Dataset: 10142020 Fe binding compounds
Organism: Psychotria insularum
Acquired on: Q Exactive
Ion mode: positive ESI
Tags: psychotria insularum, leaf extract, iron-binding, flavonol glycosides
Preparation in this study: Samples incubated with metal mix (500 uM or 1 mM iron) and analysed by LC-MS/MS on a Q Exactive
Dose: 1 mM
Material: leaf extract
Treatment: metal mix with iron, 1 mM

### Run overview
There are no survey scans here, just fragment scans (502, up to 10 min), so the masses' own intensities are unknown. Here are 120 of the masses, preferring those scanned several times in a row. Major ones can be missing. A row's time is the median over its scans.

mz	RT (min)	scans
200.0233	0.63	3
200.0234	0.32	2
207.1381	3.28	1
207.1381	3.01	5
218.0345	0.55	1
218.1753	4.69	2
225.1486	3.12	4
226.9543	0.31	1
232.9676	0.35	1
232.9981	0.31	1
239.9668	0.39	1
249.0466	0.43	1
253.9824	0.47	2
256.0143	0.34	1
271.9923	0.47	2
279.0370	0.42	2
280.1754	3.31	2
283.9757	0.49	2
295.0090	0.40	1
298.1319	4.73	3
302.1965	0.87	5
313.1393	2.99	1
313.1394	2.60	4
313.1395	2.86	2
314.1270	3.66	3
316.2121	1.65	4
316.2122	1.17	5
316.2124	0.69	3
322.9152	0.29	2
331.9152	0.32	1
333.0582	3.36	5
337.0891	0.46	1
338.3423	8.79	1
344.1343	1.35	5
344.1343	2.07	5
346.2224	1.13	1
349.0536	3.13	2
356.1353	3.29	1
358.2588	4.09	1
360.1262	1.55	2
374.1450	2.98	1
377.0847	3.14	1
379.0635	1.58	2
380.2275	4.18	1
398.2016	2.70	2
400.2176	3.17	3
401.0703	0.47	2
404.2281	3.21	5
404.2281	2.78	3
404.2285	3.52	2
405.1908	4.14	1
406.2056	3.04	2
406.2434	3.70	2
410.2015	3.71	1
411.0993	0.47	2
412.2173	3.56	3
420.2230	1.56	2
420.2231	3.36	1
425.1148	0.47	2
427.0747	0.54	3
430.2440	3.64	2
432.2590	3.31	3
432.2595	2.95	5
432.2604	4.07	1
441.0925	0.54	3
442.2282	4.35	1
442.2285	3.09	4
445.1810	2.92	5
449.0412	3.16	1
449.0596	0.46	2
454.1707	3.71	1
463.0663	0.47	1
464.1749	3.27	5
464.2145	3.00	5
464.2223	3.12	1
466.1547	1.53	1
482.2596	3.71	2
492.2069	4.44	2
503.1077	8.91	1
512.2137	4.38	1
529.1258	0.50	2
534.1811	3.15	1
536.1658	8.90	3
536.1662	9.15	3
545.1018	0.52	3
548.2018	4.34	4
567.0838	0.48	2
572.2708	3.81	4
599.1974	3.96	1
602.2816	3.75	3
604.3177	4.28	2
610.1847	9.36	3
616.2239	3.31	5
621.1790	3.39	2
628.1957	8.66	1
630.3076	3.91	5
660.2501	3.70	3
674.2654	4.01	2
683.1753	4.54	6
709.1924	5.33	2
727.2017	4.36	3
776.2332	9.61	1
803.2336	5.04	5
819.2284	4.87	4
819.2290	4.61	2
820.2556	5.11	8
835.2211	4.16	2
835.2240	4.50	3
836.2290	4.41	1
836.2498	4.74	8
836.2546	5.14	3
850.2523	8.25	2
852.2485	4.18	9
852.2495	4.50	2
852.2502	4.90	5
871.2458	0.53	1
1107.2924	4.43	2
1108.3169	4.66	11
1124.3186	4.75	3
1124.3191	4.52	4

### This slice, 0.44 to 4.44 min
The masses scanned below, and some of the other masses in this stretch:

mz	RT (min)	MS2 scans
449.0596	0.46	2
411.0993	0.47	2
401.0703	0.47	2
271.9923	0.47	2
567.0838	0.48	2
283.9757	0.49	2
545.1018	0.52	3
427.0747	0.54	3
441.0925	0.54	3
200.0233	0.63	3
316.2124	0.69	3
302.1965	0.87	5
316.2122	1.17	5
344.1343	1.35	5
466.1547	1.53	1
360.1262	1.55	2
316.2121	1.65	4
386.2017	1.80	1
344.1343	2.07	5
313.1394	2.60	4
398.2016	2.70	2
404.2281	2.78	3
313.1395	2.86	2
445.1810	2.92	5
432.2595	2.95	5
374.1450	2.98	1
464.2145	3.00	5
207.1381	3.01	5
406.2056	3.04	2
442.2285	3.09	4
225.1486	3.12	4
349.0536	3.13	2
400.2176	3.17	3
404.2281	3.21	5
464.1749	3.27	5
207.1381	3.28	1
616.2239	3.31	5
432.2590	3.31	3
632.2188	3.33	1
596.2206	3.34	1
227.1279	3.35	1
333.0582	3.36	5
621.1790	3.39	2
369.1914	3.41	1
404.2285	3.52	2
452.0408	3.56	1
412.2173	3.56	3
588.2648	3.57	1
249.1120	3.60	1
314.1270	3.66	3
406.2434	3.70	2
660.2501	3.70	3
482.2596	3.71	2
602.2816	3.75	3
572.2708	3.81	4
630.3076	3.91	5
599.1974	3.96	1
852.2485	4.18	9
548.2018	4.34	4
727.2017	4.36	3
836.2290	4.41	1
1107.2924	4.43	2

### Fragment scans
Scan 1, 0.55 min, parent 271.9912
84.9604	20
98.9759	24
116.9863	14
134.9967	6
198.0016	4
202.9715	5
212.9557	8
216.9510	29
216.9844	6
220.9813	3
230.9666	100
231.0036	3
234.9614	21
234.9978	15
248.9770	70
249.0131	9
Reads as inorganic or metal-containing ion. Estimated probability 0.80.

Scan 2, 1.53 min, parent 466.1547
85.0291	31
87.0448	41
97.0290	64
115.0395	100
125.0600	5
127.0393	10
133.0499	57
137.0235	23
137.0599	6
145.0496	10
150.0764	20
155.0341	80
Fragments: 155.0341 C7H7O4+, 115.0395 C5H7O3+. The ion is C18H28NO13+. Estimated probability 1.00.

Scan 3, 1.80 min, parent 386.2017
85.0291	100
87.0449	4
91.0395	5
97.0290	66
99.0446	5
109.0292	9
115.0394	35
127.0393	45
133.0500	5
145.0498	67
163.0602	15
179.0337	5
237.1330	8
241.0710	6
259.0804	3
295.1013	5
Peaks explained: 145.0498 C6H9O4+, 85.0291 C4H5O2+. C15H32NO10+; most likely C15H28O10 as [M+NH4]+. No structure assigned. Estimated probability 1.00.
Possible structures for C15H28O10 [M+NH4]+ (probability): CCCCOC1OC(COC2OCC(O)C(O)C2O)C(O)C(O)C1O (in silico), p=7% | CCC(C)OC1OC(COC2OCC(O)C(O)C2O)C(O)C(O)C1O (in silico), p=5% | CC(C)COC1OC(COC2OCC(O)C(O)C2O)C(O)C(O)C1O (in silico), p=4% | other, p=84%

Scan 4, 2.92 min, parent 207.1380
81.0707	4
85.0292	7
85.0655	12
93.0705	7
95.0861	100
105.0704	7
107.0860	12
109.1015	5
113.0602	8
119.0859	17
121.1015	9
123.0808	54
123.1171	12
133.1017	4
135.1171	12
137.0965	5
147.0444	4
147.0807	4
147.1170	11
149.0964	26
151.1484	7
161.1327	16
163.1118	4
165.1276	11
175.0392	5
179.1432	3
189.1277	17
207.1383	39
Assigned ions: 149.0964 C10H13O+, 123.0808 C8H11O+, 95.0861 C7H11+. The ion is C13H19O2+. Estimated probability 1.00.

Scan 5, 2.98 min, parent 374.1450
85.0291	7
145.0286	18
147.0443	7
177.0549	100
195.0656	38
Peaks explained: 195.0656 C10H11O4+, 177.0549 C10H9O3+, 147.0443 C9H7O2+, 85.0291 C4H5O2+. Level 3: related to the [M+NH4]+ ion of 3-[4-[(2S,3R,4S,5S,6R)-3,4,5-trihydroxy-6-(hydroxymethyl)oxan-2-yl]oxyphenyl]prop-2-enoic acid, O=C(O)C=Cc1ccc(OC2OC(CO)C(O)C(O)C2O)cc1, with +CH2O (+30.0106 Da). Likely C16H20O9, observed as [M+NH4]+. The link is tentative.

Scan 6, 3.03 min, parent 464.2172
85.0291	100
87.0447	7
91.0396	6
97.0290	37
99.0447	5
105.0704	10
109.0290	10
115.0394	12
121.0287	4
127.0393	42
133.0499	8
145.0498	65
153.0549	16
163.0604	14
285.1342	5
Fragment formulas: 145.0498 C6H9O4+, 127.0393 C6H7O3+, 85.0291 C4H5O2+. C20H34NO11+; most likely C20H30O11 as [M+NH4]+. No structure assigned. Estimated probability 0.99. Likely class: Organooxygen compounds.
Possible structures for C20H30O11 [M+NH4]+ (probability): OCC1OC(OCC2OC(OCCc3ccccc3)C(O)C(O)C2O)C(O)C(O)C1O, p=13% | Phenethyl sophoroside, OCC1OC(OC2C(OCCc3ccccc3)OC(CO)C(O)C2O)C(O)C(O)C1O, p=7% | other, p=80%

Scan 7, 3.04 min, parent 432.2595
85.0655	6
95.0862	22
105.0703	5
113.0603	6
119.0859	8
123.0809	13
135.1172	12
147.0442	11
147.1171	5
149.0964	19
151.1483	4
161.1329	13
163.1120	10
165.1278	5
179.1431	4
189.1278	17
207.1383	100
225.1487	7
C21H38NO8+; most likely C21H34O8 as [M+NH4]+. No structure assigned. Estimated probability 0.94.

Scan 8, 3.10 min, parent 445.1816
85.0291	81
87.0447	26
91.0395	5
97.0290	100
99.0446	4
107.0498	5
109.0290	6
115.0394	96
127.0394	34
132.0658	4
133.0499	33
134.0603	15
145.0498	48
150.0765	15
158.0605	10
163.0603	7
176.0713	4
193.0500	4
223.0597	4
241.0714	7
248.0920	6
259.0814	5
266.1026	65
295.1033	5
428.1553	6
Fragments: 115.0394 C5H7O3+, 97.0290 C5H5O2+, 85.0291 C4H5O2+. C19H29N2O10+; most likely C19H25NO10 as [M+NH4]+. No structure assigned. Estimated probability 0.99.
Possible structures for C19H25NO10 [M+NH4]+ (probability): Vicianin, N#CC(OC1OC(COC2OCC(O)C(O)C2O)C(O)C(O)C1O)c1ccccc1, p=10% | other, p=90%

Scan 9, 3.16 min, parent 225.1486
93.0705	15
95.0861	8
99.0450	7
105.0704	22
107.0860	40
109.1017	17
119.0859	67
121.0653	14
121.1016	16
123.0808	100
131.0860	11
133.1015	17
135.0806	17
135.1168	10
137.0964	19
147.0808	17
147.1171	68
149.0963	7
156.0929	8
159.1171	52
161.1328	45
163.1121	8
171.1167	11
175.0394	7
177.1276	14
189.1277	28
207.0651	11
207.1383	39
Fragments: 159.1171 C12H15+, 147.1171 C11H15+, 123.0808 C8H11O+, 119.0859 C9H11+. The ion is C13H21O3+. Estimated probability 1.00.

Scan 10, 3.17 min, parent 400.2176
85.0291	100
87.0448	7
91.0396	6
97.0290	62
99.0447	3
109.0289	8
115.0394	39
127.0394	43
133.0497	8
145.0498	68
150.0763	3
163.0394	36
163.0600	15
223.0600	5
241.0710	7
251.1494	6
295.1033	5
Fragments: 163.0394 C9H7O3+, 145.0498 C6H9O4+, 127.0394 C6H7O3+, 115.0394 C5H7O3+, 97.0290 C5H5O2+, 85.0291 C4H5O2+. C16H34NO10+; most likely C16H30O10 as [M+NH4]+. No structure assigned. Estimated probability 0.99. Likely class: Fatty Acyls.
Possible structures for C16H30O10 [M+NH4]+ (probability): CC(C)CCOC1OC(COC2OCC(O)C(O)C2O)C(O)C(O)C1O, p=13% | CCCCCOC1OC(COC2OCC(O)C(O)C2O)C(O)C(O)C1O (in silico), p=7% | other, p=80%

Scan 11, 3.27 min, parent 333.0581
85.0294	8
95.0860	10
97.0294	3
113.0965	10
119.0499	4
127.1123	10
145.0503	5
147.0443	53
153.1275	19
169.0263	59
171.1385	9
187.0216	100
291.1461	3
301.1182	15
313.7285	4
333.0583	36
Fragments: 187.0216 C5H8NaO6+, 169.0263 C9H6NaO2+, 147.0443 C9H7O2+. C14H14NaO8+; most likely C14H14O8 as [M+Na]+. No structure assigned. Estimated probability 0.95. Likely class: Cinnamic acids and derivatives.
Possible structures for C14H14O8 [M+Na]+ (probability): Mono-trans-p-coumaroylmesotartaric acid, O=C(O)CC(O)C(OC(=O)C=Cc1ccc(O)cc1)C(=O)O, p=12% | other, p=88%

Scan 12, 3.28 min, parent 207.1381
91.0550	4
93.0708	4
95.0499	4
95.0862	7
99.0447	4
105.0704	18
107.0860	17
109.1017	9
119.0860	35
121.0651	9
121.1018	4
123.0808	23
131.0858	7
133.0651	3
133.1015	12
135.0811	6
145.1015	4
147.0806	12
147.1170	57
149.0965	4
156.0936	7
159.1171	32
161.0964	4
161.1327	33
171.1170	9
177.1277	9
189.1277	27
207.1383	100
Peaks explained: 189.1277 C13H17O+, 161.1327 C12H17+, 159.1171 C12H15+, 147.1170 C11H15+, 123.0808 C8H11O+, 119.0860 C9H11+. The ion is C13H19O2+. Estimated probability 1.00.

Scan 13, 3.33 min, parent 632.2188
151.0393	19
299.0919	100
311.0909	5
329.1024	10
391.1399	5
Assigned ions: 329.1024 C18H17O6+, 299.0919 C17H15O5+, 151.0393 C8H7O3+. C27H38NO16+; most likely C27H34O16 as [M+NH4]+. No structure assigned. Estimated probability 0.91.

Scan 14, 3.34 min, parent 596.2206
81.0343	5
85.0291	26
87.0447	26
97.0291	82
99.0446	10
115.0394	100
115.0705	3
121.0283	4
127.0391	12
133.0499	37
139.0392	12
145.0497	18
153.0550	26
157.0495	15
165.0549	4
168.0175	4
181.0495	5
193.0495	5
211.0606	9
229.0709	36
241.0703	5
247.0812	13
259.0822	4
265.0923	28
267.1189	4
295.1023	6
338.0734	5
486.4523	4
Fragment formulas: 133.0499 C5H9O4+, 115.0394 C5H7O3+, 97.0291 C5H5O2+. C24H38NO16+; most likely C24H34O16 as [M+NH4]+. No structure assigned. Estimated probability 0.99.

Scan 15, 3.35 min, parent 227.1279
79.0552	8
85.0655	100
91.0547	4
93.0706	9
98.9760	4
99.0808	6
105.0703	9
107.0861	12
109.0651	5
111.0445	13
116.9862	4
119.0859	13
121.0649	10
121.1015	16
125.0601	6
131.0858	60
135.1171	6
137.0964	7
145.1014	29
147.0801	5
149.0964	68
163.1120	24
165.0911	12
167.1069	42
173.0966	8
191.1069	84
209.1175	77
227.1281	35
[M+H]+ of C12H18O4. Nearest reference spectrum 12-hydroxyjasmonic acid, C1(CC=CCCO)C(=O)CCC1CC(=O)O; the fit is partial, so an isomer is as likely. (Lipids and lipid-like molecules > Fatty Acyls)

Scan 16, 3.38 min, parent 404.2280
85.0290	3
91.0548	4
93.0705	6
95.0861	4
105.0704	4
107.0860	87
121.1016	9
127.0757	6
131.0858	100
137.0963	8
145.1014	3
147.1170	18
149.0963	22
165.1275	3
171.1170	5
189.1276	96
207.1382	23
Peaks explained: 189.1276 C13H17O+, 131.0858 C10H11+. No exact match. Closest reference: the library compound, CC(=O)CCC1=C(C)C(OC2OC(CO)C(O)C(O)C2O)C(O)CC1(C)C ([M+NH4]+ 406.2435), shifted by -2.0157 (-H2). Formula C19H30O8, [M+NH4]+. The link is tentative.

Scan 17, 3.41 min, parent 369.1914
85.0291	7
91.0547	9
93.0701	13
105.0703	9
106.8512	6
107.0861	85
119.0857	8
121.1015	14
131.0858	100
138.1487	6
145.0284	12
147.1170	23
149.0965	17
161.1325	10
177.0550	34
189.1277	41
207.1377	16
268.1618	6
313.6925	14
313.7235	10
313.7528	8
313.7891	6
Assigned product ions: 189.1277 C13H17O+, 177.0550 C10H9O3+, 131.0858 C10H11+, 107.0861 C8H11+. The ion is C19H29O7+. Estimated probability 1.00. Likely class: Prenol lipids.
Possible structures for C19H30O8 [M+H-H2O]+ (probability): Citroside A, CC(=O)C=C=C1C(C)(C)CC(O)CC1(C)OC1OC(CO)C(O)C(O)C1O, p=6% | CC(=O)CCC1=C(C)C(=O)C(OC2OC(CO)C(O)C(O)C2O)CC1(C)C, p=6% | other, p=88%

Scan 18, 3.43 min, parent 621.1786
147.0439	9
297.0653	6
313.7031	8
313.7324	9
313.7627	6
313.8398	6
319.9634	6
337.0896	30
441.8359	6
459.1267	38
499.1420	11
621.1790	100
Peaks explained: 499.1420 C20H28NaO13+, 459.1267 C21H24NaO10+, 147.0439 C9H7O2+. C27H34NaO15+; most likely C27H34O15 as [M+Na]+. No structure assigned. Estimated probability 0.92.

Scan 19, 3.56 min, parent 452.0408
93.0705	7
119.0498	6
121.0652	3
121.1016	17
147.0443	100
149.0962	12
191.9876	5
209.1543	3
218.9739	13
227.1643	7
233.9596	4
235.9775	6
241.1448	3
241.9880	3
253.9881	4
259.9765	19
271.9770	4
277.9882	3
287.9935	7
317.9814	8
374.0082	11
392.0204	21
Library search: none. No confident formula. Mass differences fit C2H4O2 to 392.0204. Fragments with one fitting formula: 121.1016 C9H13+, 93.0705 C7H9+.

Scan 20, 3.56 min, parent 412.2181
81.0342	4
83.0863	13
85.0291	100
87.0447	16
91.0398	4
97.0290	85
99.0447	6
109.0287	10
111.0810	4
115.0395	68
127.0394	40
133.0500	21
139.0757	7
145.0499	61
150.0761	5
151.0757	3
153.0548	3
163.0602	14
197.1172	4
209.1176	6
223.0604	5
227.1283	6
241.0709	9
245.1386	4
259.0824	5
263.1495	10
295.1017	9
Level 3: C17H30O10 | [M+NH4]+ | 3-Hexenylvicianoside or isomer | CCC=CCCOC1OC(COC2OCC(O)C(O)C2O)C(O)C(O)C1O. Compound class: Fatty Acyls.

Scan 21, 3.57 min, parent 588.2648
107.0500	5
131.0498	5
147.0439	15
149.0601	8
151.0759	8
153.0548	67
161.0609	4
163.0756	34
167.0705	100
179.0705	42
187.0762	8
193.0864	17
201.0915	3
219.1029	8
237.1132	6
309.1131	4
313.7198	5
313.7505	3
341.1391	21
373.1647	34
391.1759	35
Fragment formulas: 391.1759 C21H27O7+, 193.0864 C11H13O3+, 179.0705 C10H11O3+, 167.0705 C9H11O3+, 163.0756 C10H11O2+, 153.0548 C8H9O3+. C27H42NO13+; most likely C27H38O13 as [M+NH4]+. No structure assigned. Estimated probability 0.96. Likely class: Lignan glycosides.

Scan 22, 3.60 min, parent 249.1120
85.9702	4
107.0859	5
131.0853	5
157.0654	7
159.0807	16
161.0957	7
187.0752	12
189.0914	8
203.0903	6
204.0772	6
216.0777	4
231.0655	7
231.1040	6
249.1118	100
Assigned ions: 189.0914 C12H13O2+, 187.0752 C12H11O2+, 159.0807 C11H11O+, 157.0654 C11H9O+. The ion is C14H17O4+. May be an in-source fragment. Estimated probability 1.00.

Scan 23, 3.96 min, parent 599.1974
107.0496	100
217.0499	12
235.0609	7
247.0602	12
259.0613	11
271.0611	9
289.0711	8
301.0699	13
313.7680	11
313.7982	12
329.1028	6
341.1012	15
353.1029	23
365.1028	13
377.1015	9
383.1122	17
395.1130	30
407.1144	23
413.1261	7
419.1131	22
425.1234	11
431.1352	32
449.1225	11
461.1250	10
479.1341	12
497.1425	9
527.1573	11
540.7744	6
Peaks explained: 431.1352 C22H23O9+, 107.0496 C7H7O+. Likely Phloretin + C-Hex, C-Hex, O=C(CCc1ccc(O)cc1)c1c(O)c(C2OC(CO)C(O)C(O)C2O)c(O)c(C2OC(CO)C(O)C(O)C2O)c1O (C27H34O15, [M+H]+). Estimated probability 0.73. Likely class: Linear 1,3-diarylpropanoids.
Possible structures for C27H34O15 [M+H]+ (probability): Phloretin + C-Hex, C-Hex, O=C(CCc1ccc(O)cc1)c1c(O)c(C2OC(CO)C(O)C(O)C2O)c(O)c(C2OC(CO)C(O)C(O)C2O)c1O, p=73% | O=C(CCc1cc(C2OC(CO)C(O)C(O)C2O)c(O)c(C2OC(CO)C(O)C(O)C2O)c1)c1c(O)cc(O)cc1O, p=4% | other, p=23%

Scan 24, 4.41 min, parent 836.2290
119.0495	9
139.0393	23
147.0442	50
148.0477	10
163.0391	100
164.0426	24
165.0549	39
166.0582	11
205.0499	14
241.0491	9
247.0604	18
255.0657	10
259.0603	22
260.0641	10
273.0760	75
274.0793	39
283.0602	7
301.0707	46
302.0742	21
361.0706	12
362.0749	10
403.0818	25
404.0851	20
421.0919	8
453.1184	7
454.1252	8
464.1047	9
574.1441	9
Tentatively Oc1ccc(C2c3c4c(c(O)c(C5c6ccc(O)cc6OC(c6ccc(O)c(O)c6)C5O)c3OC(c3ccc(O)c(O)c3)C2O)CC(O)C(c2ccc(O)c(O)c2)O4)c(O)c1 or a related isomer (C45H38O16, [M+H]+). Estimated probability 0.51. Likely class: Flavonoids. The selected precursor is its M+1 isotope peak.

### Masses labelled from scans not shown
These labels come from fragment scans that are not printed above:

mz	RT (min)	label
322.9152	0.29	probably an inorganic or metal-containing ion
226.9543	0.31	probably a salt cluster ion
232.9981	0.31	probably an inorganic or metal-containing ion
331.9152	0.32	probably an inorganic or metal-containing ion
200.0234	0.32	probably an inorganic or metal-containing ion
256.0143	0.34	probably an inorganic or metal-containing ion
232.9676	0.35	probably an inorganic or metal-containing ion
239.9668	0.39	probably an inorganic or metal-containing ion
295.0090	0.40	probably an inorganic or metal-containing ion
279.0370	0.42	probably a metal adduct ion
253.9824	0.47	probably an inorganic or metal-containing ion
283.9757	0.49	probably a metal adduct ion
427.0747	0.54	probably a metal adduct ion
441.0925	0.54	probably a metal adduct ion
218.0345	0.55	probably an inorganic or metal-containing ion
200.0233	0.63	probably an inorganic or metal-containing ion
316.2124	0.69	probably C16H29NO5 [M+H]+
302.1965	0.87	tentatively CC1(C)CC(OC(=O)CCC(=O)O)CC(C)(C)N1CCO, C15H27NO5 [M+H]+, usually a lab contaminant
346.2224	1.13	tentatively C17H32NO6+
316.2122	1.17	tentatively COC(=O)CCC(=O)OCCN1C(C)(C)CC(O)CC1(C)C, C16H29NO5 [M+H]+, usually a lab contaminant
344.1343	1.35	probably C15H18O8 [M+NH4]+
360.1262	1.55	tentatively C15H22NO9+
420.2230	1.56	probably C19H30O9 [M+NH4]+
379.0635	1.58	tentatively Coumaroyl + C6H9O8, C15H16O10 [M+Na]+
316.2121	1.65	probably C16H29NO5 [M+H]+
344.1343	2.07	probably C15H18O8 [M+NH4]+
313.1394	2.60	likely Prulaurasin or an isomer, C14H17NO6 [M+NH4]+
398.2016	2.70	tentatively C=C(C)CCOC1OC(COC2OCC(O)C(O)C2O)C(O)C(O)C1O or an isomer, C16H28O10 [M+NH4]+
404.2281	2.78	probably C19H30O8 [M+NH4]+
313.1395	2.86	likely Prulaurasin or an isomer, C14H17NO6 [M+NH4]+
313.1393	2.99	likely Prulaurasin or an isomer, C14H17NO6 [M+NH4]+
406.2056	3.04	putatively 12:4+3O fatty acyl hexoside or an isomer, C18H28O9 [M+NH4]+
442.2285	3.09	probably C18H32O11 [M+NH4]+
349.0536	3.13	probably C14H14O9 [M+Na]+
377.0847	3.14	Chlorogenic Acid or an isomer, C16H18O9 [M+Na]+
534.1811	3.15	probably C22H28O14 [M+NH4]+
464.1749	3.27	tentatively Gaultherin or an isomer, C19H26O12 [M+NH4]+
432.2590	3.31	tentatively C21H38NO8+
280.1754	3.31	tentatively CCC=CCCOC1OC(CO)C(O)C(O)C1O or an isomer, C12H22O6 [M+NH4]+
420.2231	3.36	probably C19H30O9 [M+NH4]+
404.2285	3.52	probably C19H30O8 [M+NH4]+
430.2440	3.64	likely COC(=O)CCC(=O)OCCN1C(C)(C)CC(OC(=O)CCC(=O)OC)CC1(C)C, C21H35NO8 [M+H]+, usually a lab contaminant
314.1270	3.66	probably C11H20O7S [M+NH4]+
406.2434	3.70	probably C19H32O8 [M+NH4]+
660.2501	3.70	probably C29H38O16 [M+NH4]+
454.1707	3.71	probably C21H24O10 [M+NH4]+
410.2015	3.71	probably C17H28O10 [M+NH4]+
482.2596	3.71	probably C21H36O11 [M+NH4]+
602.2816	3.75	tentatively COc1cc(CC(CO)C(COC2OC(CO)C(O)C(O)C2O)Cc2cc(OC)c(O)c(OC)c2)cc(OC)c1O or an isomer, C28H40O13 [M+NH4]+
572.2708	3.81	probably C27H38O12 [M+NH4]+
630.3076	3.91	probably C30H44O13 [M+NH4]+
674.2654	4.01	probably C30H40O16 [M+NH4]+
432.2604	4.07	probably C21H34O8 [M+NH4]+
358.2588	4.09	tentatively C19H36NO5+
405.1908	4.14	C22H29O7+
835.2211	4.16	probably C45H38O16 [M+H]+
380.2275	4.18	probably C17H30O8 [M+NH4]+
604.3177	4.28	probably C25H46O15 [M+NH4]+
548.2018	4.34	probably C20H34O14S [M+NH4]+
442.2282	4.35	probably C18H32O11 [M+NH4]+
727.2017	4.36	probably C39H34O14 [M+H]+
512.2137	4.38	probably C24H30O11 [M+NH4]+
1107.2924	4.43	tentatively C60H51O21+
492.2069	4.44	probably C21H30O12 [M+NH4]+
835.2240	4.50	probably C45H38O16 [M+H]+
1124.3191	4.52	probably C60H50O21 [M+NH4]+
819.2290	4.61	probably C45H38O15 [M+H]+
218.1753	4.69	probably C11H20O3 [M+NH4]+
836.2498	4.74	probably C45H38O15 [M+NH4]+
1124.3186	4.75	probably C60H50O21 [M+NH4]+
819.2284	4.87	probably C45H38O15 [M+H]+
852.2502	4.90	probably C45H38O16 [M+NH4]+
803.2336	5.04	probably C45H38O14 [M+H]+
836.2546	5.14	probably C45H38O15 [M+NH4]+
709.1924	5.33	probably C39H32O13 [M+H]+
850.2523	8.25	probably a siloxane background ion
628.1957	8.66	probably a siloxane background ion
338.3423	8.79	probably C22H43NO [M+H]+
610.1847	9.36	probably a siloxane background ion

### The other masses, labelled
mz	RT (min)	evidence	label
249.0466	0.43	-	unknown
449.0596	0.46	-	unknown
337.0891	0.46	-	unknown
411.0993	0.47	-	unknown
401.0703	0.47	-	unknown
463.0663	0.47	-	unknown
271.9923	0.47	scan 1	probably an inorganic or metal-containing ion
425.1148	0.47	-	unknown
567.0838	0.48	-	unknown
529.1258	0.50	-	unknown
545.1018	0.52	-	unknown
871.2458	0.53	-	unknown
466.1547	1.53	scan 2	C18H28NO13+
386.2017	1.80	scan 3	probably C15H28O10 [M+NH4]+
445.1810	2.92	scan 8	probably C19H25NO10 [M+NH4]+
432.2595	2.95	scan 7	probably C21H34O8 [M+NH4]+
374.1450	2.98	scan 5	probably C16H20O9 [M+NH4]+
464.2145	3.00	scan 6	probably C20H30O11 [M+NH4]+
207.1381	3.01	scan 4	C13H19O2+
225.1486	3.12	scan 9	C13H21O3+
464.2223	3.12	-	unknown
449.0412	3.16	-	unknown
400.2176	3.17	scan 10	probably C16H30O10 [M+NH4]+
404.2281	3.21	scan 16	probably C19H30O8 [M+NH4]+
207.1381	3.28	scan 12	C13H19O2+
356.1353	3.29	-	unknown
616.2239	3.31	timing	probably [M+NH4]+ of the molecule that gives 621.1790 (C27H34O15)
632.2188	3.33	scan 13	probably C27H34O16 [M+NH4]+
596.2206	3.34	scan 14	probably C24H34O16 [M+NH4]+
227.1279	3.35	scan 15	tentatively 12-hydroxyjasmonic acid or an isomer, C12H18O4 [M+H]+
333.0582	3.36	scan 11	probably C14H14O8 [M+Na]+
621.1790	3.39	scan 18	probably C27H34O15 [M+Na]+
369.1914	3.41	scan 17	C19H29O7+
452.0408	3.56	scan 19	unknown
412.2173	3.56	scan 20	tentatively 3-Hexenylvicianoside or an isomer, C17H30O10 [M+NH4]+
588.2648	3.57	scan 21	probably C27H38O13 [M+NH4]+
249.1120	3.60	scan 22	C14H17O4+
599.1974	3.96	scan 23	likely Phloretin + C-Hex, C-Hex, C27H34O15 [M+H]+
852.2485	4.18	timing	probably [M+NH4]+ of the molecule that gives 835.2211 (C45H38O16)
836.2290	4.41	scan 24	perhaps an isotope peak of C45H39O16+
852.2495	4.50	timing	probably [M+NH4]+ of the molecule that gives 835.2240 (C45H38O16)
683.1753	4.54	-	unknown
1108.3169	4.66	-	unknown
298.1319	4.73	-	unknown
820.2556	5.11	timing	probably [M+NH4]+ of the molecule that gives 803.2336 (C45H38O14)
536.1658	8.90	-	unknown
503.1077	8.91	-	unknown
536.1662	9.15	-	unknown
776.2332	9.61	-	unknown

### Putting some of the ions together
- At 3.39 min, 2 masses probably come from one molecule, C27H34O15: 621.1790 [M+Na]+ and 616.2239 [M+NH4]+.
- At 4.16 min, 2 masses probably come from one molecule, C45H38O16: 835.2211 [M+H]+ and 852.2485 [M+NH4]+.
- At 4.50 min, 2 masses probably come from one molecule, C45H38O16: 835.2240 [M+H]+ and 852.2495 [M+NH4]+.
- At 5.04 min, 2 masses probably come from one molecule, C45H38O14: 803.2336 [M+H]+ and 820.2556 [M+NH4]+.